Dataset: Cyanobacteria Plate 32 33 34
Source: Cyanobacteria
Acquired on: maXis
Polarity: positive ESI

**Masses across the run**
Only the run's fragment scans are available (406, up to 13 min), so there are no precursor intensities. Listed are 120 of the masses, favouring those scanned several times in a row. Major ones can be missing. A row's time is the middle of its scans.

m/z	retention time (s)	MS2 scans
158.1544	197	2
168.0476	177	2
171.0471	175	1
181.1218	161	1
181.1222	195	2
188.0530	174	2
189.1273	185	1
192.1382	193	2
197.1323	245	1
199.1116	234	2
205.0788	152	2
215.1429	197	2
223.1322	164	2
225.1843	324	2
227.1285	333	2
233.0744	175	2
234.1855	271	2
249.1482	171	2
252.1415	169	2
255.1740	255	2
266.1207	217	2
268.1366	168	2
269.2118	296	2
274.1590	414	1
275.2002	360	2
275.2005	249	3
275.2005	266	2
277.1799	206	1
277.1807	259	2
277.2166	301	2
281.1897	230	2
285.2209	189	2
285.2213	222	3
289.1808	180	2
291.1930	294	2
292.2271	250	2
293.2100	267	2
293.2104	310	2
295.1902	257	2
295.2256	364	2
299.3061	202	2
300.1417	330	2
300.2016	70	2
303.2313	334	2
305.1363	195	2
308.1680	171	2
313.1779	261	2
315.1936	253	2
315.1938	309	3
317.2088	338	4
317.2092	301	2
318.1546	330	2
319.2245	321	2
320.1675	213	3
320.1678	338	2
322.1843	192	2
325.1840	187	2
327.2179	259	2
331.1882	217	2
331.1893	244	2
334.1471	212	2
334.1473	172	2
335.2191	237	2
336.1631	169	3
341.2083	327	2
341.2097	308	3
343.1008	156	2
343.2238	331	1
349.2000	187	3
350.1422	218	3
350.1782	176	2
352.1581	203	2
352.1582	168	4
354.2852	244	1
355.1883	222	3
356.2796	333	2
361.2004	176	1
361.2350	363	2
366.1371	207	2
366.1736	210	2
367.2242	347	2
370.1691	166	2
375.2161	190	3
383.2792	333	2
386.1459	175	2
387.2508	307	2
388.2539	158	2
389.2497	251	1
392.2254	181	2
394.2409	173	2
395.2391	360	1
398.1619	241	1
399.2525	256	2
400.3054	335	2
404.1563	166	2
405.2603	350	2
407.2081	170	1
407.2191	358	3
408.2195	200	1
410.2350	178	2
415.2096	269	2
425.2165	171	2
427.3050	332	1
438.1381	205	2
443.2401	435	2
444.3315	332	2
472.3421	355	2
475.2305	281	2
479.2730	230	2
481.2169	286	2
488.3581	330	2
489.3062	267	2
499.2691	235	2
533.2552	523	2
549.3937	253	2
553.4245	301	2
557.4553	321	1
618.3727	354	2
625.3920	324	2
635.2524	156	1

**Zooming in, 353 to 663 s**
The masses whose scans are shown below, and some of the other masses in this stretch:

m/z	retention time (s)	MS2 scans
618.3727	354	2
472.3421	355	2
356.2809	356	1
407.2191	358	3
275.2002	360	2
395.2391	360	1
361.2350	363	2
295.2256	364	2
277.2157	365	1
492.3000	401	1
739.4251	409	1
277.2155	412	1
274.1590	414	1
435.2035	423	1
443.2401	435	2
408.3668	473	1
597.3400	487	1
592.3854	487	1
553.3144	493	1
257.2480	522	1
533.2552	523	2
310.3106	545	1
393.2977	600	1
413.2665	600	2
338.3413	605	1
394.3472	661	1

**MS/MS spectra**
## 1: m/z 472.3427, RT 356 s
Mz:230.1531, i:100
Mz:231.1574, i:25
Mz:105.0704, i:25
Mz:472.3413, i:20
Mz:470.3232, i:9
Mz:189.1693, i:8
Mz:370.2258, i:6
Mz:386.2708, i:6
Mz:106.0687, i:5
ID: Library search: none. Tentative formulas, best first: C29H46NO4+ 0.81. Under C29H46NO4+: fragment formulas: 386.2708 C24H36NO3+, 230.1531 C15H20NO+, 105.0704 C8H9+.

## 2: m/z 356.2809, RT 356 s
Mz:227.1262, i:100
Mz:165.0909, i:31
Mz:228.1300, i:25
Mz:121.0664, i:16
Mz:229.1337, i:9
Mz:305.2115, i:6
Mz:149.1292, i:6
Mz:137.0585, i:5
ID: Tentative composition C20H38NO4+. A better scan would help confirm this. Confidence 0.69.
Peaks:
137.0585 = C8H9O2+
165.0909 = C10H13O2+
227.1262 = C12H19O4+
Possible structures for C20H34O4 [M+NH4]+ (probability):
CC(C)(C)CC(C)(C)c1ccc(OCCOCCOCCO)cc1 (0.39)
CCCCCC(C)(C)c1ccc(OCCOCCOCCO)cc1 (0.04)
something else (0.57)

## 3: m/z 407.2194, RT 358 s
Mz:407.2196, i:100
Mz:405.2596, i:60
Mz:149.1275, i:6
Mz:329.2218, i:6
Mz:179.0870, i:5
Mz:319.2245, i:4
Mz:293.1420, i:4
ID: Tentative composition C24H32NaO4+.

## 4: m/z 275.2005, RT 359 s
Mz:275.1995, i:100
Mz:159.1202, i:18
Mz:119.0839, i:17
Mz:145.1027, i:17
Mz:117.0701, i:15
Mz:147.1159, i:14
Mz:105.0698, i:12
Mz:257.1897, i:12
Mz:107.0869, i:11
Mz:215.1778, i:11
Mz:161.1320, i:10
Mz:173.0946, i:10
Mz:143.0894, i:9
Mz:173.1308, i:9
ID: The ion is C18H27O2+. A better scan would help confirm this.

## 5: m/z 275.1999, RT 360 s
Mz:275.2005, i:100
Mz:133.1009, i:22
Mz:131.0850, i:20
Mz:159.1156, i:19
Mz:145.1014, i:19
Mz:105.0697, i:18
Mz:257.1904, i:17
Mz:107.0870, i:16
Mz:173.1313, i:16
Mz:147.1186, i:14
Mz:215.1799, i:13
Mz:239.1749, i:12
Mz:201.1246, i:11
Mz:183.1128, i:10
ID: The ion is C18H27O2+.

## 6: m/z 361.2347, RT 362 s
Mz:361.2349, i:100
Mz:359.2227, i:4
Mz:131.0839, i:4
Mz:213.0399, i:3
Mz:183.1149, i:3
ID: Tentative composition C20H34NaO4+. A better scan would help confirm this.

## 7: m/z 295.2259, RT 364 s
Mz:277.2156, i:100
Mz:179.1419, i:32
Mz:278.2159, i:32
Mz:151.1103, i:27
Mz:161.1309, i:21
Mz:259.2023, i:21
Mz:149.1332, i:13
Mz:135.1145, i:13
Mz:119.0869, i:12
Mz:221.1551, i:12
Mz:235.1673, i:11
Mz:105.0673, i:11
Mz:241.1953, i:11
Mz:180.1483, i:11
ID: C18H31O3+; most likely C18H30O3 as [M+H]+. No structure assigned.

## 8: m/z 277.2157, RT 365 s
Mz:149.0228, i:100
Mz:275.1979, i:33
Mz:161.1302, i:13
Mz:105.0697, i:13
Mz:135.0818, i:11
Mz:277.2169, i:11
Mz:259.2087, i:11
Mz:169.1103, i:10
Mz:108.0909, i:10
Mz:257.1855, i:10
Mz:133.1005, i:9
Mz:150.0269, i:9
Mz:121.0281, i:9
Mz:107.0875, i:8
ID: Tentative composition C18H29O2+. Much of the strong signal is not assigned to this ion.

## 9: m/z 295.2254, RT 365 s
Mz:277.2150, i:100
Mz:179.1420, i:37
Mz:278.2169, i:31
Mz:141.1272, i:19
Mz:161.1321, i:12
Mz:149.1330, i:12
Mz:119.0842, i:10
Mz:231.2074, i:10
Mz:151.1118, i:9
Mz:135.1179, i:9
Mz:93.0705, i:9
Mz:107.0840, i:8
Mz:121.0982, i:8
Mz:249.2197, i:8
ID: C18H31O3+; most likely C18H30O3 as [M+H]+. No structure assigned. Confidence 0.86.
Peaks:
93.0705 = C7H9+
135.1179 = C10H15+
141.1272 = C9H17O+
149.1330 = C11H17+
151.1118 = C10H15O+
161.1321 = C12H17+
179.1420 = C12H19O+
249.2197 = C17H29O+
277.2150 = C18H29O2+

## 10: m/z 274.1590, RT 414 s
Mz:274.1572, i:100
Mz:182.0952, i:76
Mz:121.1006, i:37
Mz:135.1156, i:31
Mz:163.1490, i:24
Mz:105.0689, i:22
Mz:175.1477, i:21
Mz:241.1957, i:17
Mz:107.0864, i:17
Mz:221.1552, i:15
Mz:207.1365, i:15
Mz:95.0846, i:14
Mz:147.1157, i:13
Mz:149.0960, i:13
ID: The ion is C20H20N+. A better scan would help confirm this.

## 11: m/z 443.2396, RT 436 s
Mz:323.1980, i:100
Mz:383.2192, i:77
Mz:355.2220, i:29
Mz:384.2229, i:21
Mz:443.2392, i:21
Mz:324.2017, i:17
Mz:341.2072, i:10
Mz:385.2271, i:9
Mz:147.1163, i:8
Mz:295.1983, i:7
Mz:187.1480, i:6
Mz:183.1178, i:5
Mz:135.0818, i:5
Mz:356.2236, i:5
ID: C24H36NaO6+; most likely C24H36O6 as [M+Na]+. No structure assigned. Confidence 0.94.
Peaks:
147.1163 = C11H15+
183.1178 = C14H15+
187.1480 = C14H19+
323.1980 = C20H28NaO2+
341.2072 = C20H30NaO3+
355.2220 = C21H32NaO3+
383.2192 = C22H32NaO4+
443.2392 = precursor

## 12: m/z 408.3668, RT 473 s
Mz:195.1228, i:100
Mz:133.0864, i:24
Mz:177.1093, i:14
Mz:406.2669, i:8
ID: C22H50NO5+; most likely C22H46O5 as [M+NH4]+. No structure assigned. Confidence 0.88. Likely class: Organooxygen compounds.
Peaks:
195.1228 = C8H19O5+
Possible structures for C22H46O5 [M+NH4]+ (probability):
2-[2-[2-(2-tetradecoxyethoxy)ethoxy]ethoxy]ethanol, CCCCCCCCCCCCCCOCCOCCOCCOCCO (0.28)
CCCCCCCCCCCCC(C)OCCOCCOCCOCCO (in silico) (0.04)
something else (0.68)

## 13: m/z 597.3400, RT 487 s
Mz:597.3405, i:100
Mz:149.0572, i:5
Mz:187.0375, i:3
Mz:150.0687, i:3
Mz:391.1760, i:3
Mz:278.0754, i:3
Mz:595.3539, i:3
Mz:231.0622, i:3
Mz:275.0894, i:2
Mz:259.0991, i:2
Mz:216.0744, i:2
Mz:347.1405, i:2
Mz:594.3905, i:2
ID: Tentative composition C33H50NaO8+. Confidence 0.67.
Peaks:
149.0572 = C7H10NaO2+
187.0375 = C9H8NaO3+
216.0744 = C11H13NaO3+•
231.0622 = C11H12NaO4+
278.0754 = C12H15NaO6+•
391.1760 = C21H27O7+
597.3405 = precursor

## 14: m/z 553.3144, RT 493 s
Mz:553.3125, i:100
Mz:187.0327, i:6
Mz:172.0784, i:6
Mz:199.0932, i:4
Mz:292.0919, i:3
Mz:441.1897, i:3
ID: The ion is C31H46NaO7+. Another ion of the same compound would help confirm this.

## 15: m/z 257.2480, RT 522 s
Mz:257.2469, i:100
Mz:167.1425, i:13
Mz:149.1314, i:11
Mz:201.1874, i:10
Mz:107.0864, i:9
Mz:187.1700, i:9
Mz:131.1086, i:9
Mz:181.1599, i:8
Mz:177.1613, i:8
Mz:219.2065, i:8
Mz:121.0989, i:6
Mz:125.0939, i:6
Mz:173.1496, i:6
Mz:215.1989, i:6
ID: C16H33O2+; most likely C16H32O2 as [M+H]+. No structure assigned.

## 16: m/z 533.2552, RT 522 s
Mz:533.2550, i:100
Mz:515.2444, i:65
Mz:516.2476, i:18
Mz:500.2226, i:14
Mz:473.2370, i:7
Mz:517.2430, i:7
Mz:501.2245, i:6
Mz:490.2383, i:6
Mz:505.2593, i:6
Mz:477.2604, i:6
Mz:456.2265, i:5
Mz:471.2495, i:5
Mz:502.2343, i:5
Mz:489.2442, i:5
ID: Tentative composition C33H33N4O3+. Confidence 0.58. Likely class: Tetrapyrroles and derivatives.
Peaks:
456.2265 = C28H30N3O3+
500.2226 = C32H28N4O2+•
505.2593 = C32H33N4O2+
515.2444 = C33H31N4O2+
533.2550 = precursor

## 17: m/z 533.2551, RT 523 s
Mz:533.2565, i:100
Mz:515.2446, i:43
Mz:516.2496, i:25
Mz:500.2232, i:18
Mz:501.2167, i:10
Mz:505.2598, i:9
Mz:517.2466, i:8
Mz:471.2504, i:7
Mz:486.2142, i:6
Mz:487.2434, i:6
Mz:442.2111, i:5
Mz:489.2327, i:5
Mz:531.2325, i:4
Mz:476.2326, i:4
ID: Tentative composition C33H33N4O3+. Confidence 0.60.
Peaks:
442.2111 = C27H28N3O3+
476.2326 = C31H30N3O2+
486.2142 = C32H28N3O2+
500.2232 = C32H28N4O2+•
505.2598 = C32H33N4O2+
515.2446 = C33H31N4O2+
516.2496 = C33H32N4O2+•
533.2565 = precursor

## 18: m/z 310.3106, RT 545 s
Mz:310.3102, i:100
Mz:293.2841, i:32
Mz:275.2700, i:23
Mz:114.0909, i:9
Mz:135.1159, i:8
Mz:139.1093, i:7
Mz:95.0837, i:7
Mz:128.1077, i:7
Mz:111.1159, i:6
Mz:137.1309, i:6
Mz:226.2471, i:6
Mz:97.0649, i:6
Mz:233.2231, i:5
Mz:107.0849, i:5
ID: Likely the lipid FA 20:1 amide (C20H39NO, [M+H]+).

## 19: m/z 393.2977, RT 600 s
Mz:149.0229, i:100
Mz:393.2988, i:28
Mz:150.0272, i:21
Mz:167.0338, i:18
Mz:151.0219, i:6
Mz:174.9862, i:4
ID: C22H42NaO4+; most likely C22H42O4 as [M+Na]+. No structure assigned.

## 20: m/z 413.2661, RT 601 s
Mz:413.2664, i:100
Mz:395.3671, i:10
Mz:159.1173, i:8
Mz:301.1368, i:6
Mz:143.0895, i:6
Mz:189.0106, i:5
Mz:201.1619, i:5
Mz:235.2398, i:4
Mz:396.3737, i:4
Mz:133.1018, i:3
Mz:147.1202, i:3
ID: Tentative composition C24H38NaO4+.

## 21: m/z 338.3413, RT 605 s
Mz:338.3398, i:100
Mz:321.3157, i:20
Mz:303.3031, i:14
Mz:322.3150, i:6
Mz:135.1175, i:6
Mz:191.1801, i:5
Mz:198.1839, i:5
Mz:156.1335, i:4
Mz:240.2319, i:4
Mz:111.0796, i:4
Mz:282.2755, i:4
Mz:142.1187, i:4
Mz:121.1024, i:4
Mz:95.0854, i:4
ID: Likely the lipid FA 22:1 amide (C22H43NO, [M+H]+). Confidence 0.75.
Peaks:
95.0854 = C7H11+
111.0796 = C7H11O+
135.1175 = C10H15+
198.1839 = C12H24NO+
240.2319 = C15H30NO+
303.3031 = C22H39+
321.3157 = C22H41O+
338.3398 = precursor

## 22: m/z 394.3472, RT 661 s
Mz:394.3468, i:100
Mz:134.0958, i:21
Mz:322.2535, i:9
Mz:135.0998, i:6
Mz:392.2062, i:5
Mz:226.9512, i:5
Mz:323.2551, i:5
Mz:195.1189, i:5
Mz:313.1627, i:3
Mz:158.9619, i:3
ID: The ion is C28H44N+. A better scan would help confirm this.

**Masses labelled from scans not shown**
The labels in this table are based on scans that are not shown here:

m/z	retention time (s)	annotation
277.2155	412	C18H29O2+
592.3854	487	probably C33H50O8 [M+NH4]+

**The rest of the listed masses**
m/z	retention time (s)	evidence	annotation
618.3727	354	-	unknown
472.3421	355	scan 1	unknown
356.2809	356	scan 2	tentatively C20H38NO4+, in a PEG-type series, so probably a contaminant
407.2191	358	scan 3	tentatively C24H32NaO4+
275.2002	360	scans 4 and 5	probably C18H27O2+
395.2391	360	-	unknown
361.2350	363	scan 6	tentatively C20H34NaO4+
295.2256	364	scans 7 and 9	probably C18H30O3 [M+H]+
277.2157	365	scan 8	tentatively C18H29O2+ (the spectrum may be mixed)
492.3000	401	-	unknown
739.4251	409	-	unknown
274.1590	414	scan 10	probably C20H20N+
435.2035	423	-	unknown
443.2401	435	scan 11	probably C24H36O6 [M+Na]+
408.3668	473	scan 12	probably C22H46O5 [M+NH4]+
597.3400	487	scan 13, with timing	probably [M+Na]+ of the molecule that gives 592.3854 (C33H50O8)
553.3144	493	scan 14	probably C31H46NaO7+
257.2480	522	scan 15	probably C16H32O2 [M+H]+
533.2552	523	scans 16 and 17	tentatively C33H33N4O3+
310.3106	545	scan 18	likely FA 20:1 amide, C20H39NO [M+H]+
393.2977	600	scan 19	probably C22H42O4 [M+Na]+
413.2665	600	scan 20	tentatively C24H38NaO4+
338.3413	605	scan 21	likely FA 22:1 amide, C22H43NO [M+H]+, usually a lab contaminant
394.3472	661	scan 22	probably C28H44N+

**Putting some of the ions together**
- At 487 s, 2 masses probably come from one molecule, C33H50O8: 592.3854 [M+NH4]+ and 597.3400 [M+Na]+.